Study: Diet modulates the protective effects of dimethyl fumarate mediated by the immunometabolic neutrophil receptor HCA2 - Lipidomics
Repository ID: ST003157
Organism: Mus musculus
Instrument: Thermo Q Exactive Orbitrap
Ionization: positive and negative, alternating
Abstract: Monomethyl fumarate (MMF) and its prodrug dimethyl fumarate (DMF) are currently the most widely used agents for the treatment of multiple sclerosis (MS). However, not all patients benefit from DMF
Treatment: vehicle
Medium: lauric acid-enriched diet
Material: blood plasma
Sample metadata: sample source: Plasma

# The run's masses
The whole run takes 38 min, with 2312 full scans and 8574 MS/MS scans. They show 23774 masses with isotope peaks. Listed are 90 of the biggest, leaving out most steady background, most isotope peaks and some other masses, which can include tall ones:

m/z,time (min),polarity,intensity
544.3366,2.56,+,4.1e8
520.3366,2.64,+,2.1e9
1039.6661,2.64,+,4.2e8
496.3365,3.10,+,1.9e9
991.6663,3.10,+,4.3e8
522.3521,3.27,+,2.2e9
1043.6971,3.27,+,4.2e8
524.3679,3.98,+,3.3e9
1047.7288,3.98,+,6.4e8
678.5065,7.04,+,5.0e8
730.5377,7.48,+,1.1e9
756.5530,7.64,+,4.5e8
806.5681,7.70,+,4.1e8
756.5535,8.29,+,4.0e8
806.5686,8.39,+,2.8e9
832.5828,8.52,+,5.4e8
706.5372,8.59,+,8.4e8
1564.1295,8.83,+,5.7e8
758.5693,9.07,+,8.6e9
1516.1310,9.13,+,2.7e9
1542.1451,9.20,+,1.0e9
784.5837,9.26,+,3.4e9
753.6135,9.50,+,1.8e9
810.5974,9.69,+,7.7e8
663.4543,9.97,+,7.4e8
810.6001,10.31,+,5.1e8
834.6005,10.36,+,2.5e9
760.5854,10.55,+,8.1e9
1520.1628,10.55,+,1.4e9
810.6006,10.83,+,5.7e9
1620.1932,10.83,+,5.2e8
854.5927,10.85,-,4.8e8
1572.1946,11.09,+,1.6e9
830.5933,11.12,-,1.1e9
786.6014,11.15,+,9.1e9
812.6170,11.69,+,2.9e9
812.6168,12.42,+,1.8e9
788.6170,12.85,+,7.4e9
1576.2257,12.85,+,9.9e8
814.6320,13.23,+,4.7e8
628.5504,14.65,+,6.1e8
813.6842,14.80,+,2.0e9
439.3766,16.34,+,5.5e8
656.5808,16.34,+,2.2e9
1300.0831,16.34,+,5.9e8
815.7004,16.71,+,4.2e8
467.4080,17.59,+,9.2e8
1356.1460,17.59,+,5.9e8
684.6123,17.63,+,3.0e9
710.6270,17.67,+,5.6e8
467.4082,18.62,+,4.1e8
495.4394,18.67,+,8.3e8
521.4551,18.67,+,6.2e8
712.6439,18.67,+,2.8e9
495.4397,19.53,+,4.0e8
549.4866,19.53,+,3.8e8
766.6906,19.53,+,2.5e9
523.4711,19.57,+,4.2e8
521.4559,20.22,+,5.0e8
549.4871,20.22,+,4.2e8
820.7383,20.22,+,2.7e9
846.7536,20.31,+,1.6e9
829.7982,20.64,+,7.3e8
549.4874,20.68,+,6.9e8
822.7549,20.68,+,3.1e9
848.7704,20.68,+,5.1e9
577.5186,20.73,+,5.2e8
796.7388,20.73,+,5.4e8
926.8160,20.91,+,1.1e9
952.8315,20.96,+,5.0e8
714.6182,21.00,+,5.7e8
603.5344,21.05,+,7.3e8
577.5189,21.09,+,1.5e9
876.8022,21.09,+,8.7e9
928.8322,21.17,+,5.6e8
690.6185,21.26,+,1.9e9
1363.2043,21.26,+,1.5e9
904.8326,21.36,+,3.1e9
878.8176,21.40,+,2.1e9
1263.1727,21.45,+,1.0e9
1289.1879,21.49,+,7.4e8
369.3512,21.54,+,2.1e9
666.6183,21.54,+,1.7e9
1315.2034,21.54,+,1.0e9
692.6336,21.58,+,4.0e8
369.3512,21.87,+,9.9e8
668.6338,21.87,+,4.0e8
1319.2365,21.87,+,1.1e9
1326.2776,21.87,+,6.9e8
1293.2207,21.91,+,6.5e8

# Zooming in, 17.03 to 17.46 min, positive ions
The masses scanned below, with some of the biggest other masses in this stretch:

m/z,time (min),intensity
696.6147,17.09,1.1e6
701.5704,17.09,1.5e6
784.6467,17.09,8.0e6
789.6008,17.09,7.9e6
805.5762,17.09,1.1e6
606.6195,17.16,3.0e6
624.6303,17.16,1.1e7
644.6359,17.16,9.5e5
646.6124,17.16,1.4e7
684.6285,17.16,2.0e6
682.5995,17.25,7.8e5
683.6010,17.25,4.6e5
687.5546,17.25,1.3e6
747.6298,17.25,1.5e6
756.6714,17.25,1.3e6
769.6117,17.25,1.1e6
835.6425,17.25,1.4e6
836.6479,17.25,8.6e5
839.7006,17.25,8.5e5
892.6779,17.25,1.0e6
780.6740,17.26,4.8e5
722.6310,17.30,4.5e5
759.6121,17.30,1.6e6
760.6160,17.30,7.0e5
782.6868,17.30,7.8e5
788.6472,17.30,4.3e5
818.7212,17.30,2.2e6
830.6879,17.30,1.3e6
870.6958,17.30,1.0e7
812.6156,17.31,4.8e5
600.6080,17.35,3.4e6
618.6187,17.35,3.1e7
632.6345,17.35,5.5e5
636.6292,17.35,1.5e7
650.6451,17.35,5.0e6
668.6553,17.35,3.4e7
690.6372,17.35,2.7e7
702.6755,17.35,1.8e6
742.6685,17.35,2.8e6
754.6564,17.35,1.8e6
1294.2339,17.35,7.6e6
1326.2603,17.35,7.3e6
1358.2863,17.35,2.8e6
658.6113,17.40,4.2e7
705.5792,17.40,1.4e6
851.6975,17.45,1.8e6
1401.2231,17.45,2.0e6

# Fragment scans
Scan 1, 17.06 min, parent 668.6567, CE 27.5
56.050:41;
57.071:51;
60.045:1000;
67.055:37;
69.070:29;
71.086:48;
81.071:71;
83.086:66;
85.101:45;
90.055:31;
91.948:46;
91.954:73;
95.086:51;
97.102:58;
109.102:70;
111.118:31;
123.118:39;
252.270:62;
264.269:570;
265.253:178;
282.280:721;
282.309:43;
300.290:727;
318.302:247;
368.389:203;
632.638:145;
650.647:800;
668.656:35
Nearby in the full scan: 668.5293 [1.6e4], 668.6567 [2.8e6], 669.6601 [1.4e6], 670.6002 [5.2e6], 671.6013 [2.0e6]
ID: Tentatively the lipid Cer 42:0;O3 (C42H85NO4, [M+H]+).
Peak assignments: 56.050 C3H6N+; 57.071 C4H9+; 60.045 C2H6NO+; 71.086 C5H11+; 81.071 C6H9+; 83.086 C6H11+; 85.101 C6H13+; 95.086 C7H11+; 97.102 C7H13+; 109.102 C8H13+; 252.270 C17H34N+; 264.269 C18H34N+; 265.253 C18H33O+; 282.280 C18H36NO+; 300.290 C18H38NO2+; 318.302 C18H40NO3+; 368.389 C24H50NO+; 632.638 C42H82NO2+ loss of 2 H2O; 650.647 C42H84NO3+ loss of H2O; 668.656 C42H86NO4+ (precursor)

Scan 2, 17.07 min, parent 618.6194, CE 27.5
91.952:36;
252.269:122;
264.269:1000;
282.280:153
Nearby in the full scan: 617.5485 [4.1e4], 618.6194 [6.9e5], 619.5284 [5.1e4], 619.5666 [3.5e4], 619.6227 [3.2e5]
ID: Level 3: Cer 18:1;O2/23:0 | C41H81NO3 | [M+H-H2O]+.
Peak assignments: 252.269 C17H34N+; 264.269 C18H34N+; 282.280 C18H36NO+

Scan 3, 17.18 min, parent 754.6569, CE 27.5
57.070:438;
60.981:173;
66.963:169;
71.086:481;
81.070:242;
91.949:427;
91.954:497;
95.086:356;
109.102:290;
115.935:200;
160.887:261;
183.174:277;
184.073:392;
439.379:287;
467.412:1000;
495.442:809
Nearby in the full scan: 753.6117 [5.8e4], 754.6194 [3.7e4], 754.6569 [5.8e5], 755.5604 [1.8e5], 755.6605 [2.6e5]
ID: Small ions: 109.102 C8H13+, 95.086 C7H11+, 81.070 C6H9+, 71.086 C5H11+, 57.070 C4H9+. Formula: undetermined. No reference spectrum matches.

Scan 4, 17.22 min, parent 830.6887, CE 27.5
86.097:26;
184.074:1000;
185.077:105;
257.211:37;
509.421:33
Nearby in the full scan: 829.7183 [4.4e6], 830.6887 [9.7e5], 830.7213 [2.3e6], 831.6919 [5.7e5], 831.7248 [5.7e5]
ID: [M+H]+ of PC O-40:2, C48H94NO7P. What was isolated is the M+2 isotope of that ion. The spectrum may be mixed.

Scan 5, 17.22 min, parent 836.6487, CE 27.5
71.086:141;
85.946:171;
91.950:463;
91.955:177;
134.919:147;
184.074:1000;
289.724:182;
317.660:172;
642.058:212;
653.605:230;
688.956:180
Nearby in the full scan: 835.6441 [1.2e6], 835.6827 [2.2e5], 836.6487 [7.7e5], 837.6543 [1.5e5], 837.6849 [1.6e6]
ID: The ion is best explained as C49H91NO7P+.
Peak assignments: 71.086 C5H11+; 184.074 C5H15NO4P+

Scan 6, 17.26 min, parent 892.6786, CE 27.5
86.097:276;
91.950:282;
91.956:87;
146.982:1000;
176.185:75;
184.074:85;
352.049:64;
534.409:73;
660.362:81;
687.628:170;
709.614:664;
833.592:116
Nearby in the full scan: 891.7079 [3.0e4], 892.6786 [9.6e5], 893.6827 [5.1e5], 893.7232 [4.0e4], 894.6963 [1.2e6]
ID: C50H96NNaO8P+; most likely C50H96NO8P as [M+Na]+. No structure assigned.
Peak assignments: 86.097 C5H12N+; 146.982 C2H5NaO4P+

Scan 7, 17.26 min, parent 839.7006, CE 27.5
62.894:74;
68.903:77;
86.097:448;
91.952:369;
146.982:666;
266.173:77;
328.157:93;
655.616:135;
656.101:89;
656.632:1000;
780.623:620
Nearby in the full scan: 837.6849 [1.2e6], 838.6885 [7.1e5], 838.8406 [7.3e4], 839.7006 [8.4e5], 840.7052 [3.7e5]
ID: C47H97N2NaO6P+; most likely C47H97N2O6P as [M+Na]+. No structure assigned.
Peak assignments: 86.097 C5H12N+; 146.982 C2H5NaO4P+; 266.173 C13H25NNaO3+; 780.623 C44H88NNaO6P+ loss of C3H9N

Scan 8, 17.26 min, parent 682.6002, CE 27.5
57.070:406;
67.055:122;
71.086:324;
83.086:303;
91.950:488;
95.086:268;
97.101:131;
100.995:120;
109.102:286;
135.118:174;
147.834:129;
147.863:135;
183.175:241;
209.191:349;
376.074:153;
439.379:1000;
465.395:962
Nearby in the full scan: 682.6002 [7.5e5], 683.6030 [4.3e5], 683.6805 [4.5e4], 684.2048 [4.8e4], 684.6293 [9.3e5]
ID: Lipid: TG 38:1 (C41H76O6, [M+NH4]+).
Peak assignments: 57.070 C4H9+; 67.055 C5H7+; 71.086 C5H11+; 83.086 C6H11+; 95.086 C7H11+; 97.101 C7H13+; 109.102 C8H13+; 135.118 C10H15+; 183.175 C12H23O+; 209.191 C14H25O+; 439.379 C27H51O4+; 465.395 C29H53O4+

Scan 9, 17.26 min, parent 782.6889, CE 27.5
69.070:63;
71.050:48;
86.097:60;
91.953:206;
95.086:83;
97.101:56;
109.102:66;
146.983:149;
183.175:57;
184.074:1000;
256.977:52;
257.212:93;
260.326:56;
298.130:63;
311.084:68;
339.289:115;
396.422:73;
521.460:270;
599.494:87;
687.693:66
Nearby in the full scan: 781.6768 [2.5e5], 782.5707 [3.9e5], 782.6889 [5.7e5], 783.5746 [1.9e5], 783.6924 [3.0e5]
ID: Small ions: 109.102 C8H13+, 97.101 C7H13+, 95.086 C7H11+, 86.097 C5H12N+, 69.070 C5H9+. Formula: undetermined. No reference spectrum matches.

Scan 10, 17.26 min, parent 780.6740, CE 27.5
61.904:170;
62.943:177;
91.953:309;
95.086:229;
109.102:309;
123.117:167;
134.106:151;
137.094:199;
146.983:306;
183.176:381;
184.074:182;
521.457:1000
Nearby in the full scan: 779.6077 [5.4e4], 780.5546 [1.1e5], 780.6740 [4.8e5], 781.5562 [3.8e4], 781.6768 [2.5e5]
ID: Small ions: 123.117 C9H15+, 109.102 C8H13+, 95.086 C7H11+. Formula: undetermined. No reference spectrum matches.

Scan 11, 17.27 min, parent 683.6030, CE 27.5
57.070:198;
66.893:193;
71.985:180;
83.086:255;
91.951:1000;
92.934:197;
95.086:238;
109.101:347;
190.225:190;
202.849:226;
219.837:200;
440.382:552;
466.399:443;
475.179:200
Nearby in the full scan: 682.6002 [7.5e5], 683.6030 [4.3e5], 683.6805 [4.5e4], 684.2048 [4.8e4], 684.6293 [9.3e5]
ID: Best ion formula, uncertain: C41H80NO6+. What was isolated is the M+1 isotope of that ion.

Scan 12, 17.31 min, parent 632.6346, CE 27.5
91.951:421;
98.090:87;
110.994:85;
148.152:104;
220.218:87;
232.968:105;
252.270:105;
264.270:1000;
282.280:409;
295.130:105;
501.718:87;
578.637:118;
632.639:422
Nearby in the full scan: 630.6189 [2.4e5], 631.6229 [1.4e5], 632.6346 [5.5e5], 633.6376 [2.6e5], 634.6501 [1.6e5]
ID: This mass peaks at the same time as that of scan 1, and the two masses fit one molecule, C42H85NO4, as [M+H]+ there and [M+H-2H2O]+ here. So this ion is probably C42H82NO2+.
Peak assignments: 252.270 C17H34N+; 264.270 C18H34N+; 282.280 C18H36NO+; 632.639 C42H82NO2+ (precursor)

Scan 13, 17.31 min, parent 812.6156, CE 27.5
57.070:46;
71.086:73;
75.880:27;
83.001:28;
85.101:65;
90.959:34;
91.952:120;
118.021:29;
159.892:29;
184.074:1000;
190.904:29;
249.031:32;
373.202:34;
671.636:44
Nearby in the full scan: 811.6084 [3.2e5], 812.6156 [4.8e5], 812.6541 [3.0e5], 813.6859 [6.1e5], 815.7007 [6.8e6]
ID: Fragments are those of a phosphatidylcholine. Mass fits PC 38:3, C46H86NO8P, as [M+H]+. Only the total of carbons and double bonds is known.
Peak assignments: 57.070 C4H9+; 71.086 C5H11+; 85.101 C6H13+; 184.074 C5H15NO4P+; 671.636 C45H83O3+ loss of CH4NO5P

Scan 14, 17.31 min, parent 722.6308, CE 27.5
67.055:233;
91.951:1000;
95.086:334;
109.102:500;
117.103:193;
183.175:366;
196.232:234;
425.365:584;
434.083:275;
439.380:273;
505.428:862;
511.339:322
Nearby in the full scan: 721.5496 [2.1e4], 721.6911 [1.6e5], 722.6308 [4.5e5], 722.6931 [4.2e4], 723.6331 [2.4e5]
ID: Level 3: TG 41:2 | C44H80O6 | [M+NH4]+.
Peak assignments: 67.055 C5H7+; 95.086 C7H11+; 109.102 C8H13+; 183.175 C12H23O+; 425.365 C26H49O4+; 439.380 C27H51O4+; 505.428 C32H57O4+

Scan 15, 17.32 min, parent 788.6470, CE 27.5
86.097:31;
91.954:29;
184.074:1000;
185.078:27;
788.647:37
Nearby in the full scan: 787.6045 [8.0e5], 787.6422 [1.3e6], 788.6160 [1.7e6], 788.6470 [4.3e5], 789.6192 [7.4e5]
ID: C45H91NO7P+; most likely C45H90NO7P as [M+H]+. No structure assigned.
Peak assignments: 184.074 C5H15NO4P+; 788.647 C45H91NO7P+ (precursor)

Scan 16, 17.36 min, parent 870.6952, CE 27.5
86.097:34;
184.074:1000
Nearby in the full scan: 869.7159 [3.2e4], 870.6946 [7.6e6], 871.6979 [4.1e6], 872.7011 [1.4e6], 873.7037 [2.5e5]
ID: Appears at about the same time as scan 6, and together they fit one molecule, C50H96NO8P, as [M+Na]+ there and [M+H]+ here. The ion is then C50H97NO8P+.
Peak assignments: 184.074 C5H15NO4P+

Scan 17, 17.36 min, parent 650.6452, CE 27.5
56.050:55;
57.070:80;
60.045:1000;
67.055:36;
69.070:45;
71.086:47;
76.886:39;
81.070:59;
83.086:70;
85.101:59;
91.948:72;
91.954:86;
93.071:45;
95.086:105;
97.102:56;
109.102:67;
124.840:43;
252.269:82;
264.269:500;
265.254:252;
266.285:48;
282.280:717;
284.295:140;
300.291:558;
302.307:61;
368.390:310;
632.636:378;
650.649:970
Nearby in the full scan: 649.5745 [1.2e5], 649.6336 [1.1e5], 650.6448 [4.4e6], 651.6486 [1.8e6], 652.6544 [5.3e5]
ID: This mass peaks at the same time as that of scan 1, and the two masses fit one molecule, C42H85NO4, as [M+H]+ there and [M+H-H2O]+ here. Going by this scan only: ceramide; Cer 18:1;O2/24:0; C42H83NO3; [M+H]+. Double-bond positions are not determined.
Peak assignments: 56.050 C3H6N+; 57.070 C4H9+; 60.045 C2H6NO+; 69.070 C5H9+; 71.086 C5H11+; 81.070 C6H9+; 83.086 C6H11+; 85.101 C6H13+; 93.071 C7H9+; 95.086 C7H11+; 97.102 C7H13+; 109.102 C8H13+; 252.269 C17H34N+; 264.269 C18H34N+; 265.254 C18H33O+; 266.285 C18H36N+; 282.280 C18H36NO+; 284.295 C18H38NO+; 300.291 C18H38NO2+; 302.307 C18H40NO2+; 368.390 C24H50NO+; 632.636 C42H82NO2+ loss of H2O; 650.649 C42H84NO3+ (precursor)

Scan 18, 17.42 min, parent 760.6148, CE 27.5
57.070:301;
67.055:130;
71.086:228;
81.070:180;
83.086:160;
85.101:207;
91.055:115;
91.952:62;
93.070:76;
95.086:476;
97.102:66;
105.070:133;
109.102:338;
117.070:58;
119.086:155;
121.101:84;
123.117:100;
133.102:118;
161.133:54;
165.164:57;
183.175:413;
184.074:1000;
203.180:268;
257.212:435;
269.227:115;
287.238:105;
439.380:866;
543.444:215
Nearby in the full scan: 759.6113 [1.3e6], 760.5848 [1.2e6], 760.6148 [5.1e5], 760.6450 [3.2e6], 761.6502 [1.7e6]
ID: Small ions: 165.164 C12H21+, 161.133 C12H17+, 133.102 C10H13+, 123.117 C9H15+, 121.101 C9H13+, 119.086 C9H11+, 117.070 C9H9+, 109.102 C8H13+, 105.070 C8H9+, 97.102 C7H13+, 95.086 C7H11+, 93.070 C7H9+, 91.055 C7H7+, 85.101 C6H13+, 83.086 C6H11+, 81.070 C6H9+, 71.086 C5H11+, 67.055 C5H7+, 57.070 C4H9+. Formula: undetermined. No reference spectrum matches. The spectrum may be mixed.

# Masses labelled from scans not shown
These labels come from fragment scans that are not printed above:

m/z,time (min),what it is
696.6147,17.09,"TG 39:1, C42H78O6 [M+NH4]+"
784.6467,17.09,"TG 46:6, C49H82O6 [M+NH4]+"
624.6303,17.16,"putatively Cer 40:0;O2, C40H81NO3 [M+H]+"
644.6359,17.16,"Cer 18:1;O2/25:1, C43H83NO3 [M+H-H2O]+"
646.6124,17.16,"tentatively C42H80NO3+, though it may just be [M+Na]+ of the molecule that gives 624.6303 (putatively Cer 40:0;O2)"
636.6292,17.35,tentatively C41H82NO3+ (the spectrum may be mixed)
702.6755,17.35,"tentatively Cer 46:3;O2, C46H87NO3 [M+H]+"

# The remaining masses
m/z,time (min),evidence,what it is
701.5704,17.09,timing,probably [M+Na]+ of the molecule that gives 696.6147 (TG 39:1)
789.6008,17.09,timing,probably [M+Na]+ of the molecule that gives 784.6467 (TG 46:6)
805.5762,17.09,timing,probably [M+K]+ of the molecule that gives 784.6467 (TG 46:6)
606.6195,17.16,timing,probably [M+H-H2O]+ of the molecule that gives 624.6303 (putatively Cer 40:0;O2)
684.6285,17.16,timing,probably [M+Na]+ of the molecule that gives 644.6359 (Cer 18:1;O2/25:1)
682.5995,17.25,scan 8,"TG 38:1, C41H76O6 [M+NH4]+"
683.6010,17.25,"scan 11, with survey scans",probably an isotope peak of 682.5995
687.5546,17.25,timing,probably [M+Na]+ of the molecule that gives 682.5995 (TG 38:1)
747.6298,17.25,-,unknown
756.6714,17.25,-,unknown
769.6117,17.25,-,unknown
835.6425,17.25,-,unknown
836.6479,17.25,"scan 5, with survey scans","probably an isotope peak of 835.6425, and not the ion that its scan alone suggests"
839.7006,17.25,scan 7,probably C47H97N2O6P [M+Na]+
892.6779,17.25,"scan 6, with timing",probably [M+Na]+ of the molecule that gives 870.6958 (C50H96NO8P)
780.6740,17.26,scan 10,unknown
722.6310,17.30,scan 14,"TG 41:2, C44H80O6 [M+NH4]+"
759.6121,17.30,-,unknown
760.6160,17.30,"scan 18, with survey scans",probably an isotope peak of 759.6121
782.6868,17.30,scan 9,unknown
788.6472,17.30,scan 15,probably C45H90NO7P [M+H]+
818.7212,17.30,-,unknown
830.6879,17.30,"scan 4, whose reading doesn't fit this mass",unknown
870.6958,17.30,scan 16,probably C50H96NO8P [M+H]+
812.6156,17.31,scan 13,"PC 38:3, C46H86NO8P [M+H]+"
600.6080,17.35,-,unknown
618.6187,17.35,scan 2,"Cer 18:1;O2/23:0, C41H81NO3 [M+H-H2O]+"
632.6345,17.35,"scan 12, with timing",probably [M+H-H2O]+ of the molecule that gives 650.6451 (Cer 18:1;O2/24:0)
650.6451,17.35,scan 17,"Cer 18:1;O2/24:0, C42H83NO3 [M+H]+"
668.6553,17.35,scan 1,"tentatively Cer 42:0;O3, C42H85NO4 [M+H]+"
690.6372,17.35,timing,probably [M+Na]+ of the molecule that gives 668.6553 (tentatively Cer 42:0;O3)
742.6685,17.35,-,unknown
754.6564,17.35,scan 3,unknown
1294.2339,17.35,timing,probably [2M+Na]+ of the molecule that gives 618.6187 (Cer 18:1;O2/23:0)
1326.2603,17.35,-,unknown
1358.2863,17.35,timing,probably [2M+Na]+ of the molecule that gives 668.6553 (tentatively Cer 42:0;O3)
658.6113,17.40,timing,probably [M+Na]+ of the molecule that gives 636.6292 (tentatively C41H81NO3)
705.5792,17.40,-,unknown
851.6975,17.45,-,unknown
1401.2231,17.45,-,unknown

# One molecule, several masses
- At 17.09 min, 3 masses probably come from one molecule, TG 46:6 (C49H82O6): 784.6467 [M+NH4]+, 789.6008 [M+Na]+ and 805.5762 [M+K]+.
- At 17.09 min, 2 masses probably come from one molecule, TG 39:1 (C42H78O6): 696.6147 [M+NH4]+ and 701.5704 [M+Na]+.
- At 17.16 min, 2 masses probably come from one molecule, putatively Cer 40:0;O2 (C40H81NO3): 624.6303 [M+H]+ and 606.6195 [M+H-H2O]+.
- At 17.16 min, 2 masses probably come from one molecule, Cer 18:1;O2/25:1 (C43H83NO3): 644.6359 [M+H-H2O]+ and 684.6285 [M+Na]+.
- At 17.25 min, 2 masses probably come from one molecule, TG 38:1 (C41H76O6): 682.5995 [M+NH4]+ and 687.5546 [M+Na]+.
- At 17.30 min, 2 masses probably come from one molecule, C50H96NO8P: 870.6958 [M+H]+ and 892.6779 [M+Na]+.
- At 17.35 min, 2 masses probably come from one molecule, Cer 18:1;O2/24:0 (C42H83NO3): 650.6451 [M+H]+ and 632.6345 [M+H-H2O]+.
- At 17.35 min, 2 masses probably come from one molecule, Cer 18:1;O2/23:0 (C41H81NO3): 618.6187 [M+H-H2O]+ and 1294.2339 [2M+Na]+.
- At 17.35 min, 3 masses probably come from one molecule, tentatively Cer 42:0;O3 (C42H85NO4): 668.6553 [M+H]+, 690.6372 [M+Na]+ and 1358.2863 [2M+Na]+.
- At 17.35 min, 2 masses probably come from one molecule, C41H81NO3: 636.6292 [M+H]+ and 658.6113 [M+Na]+.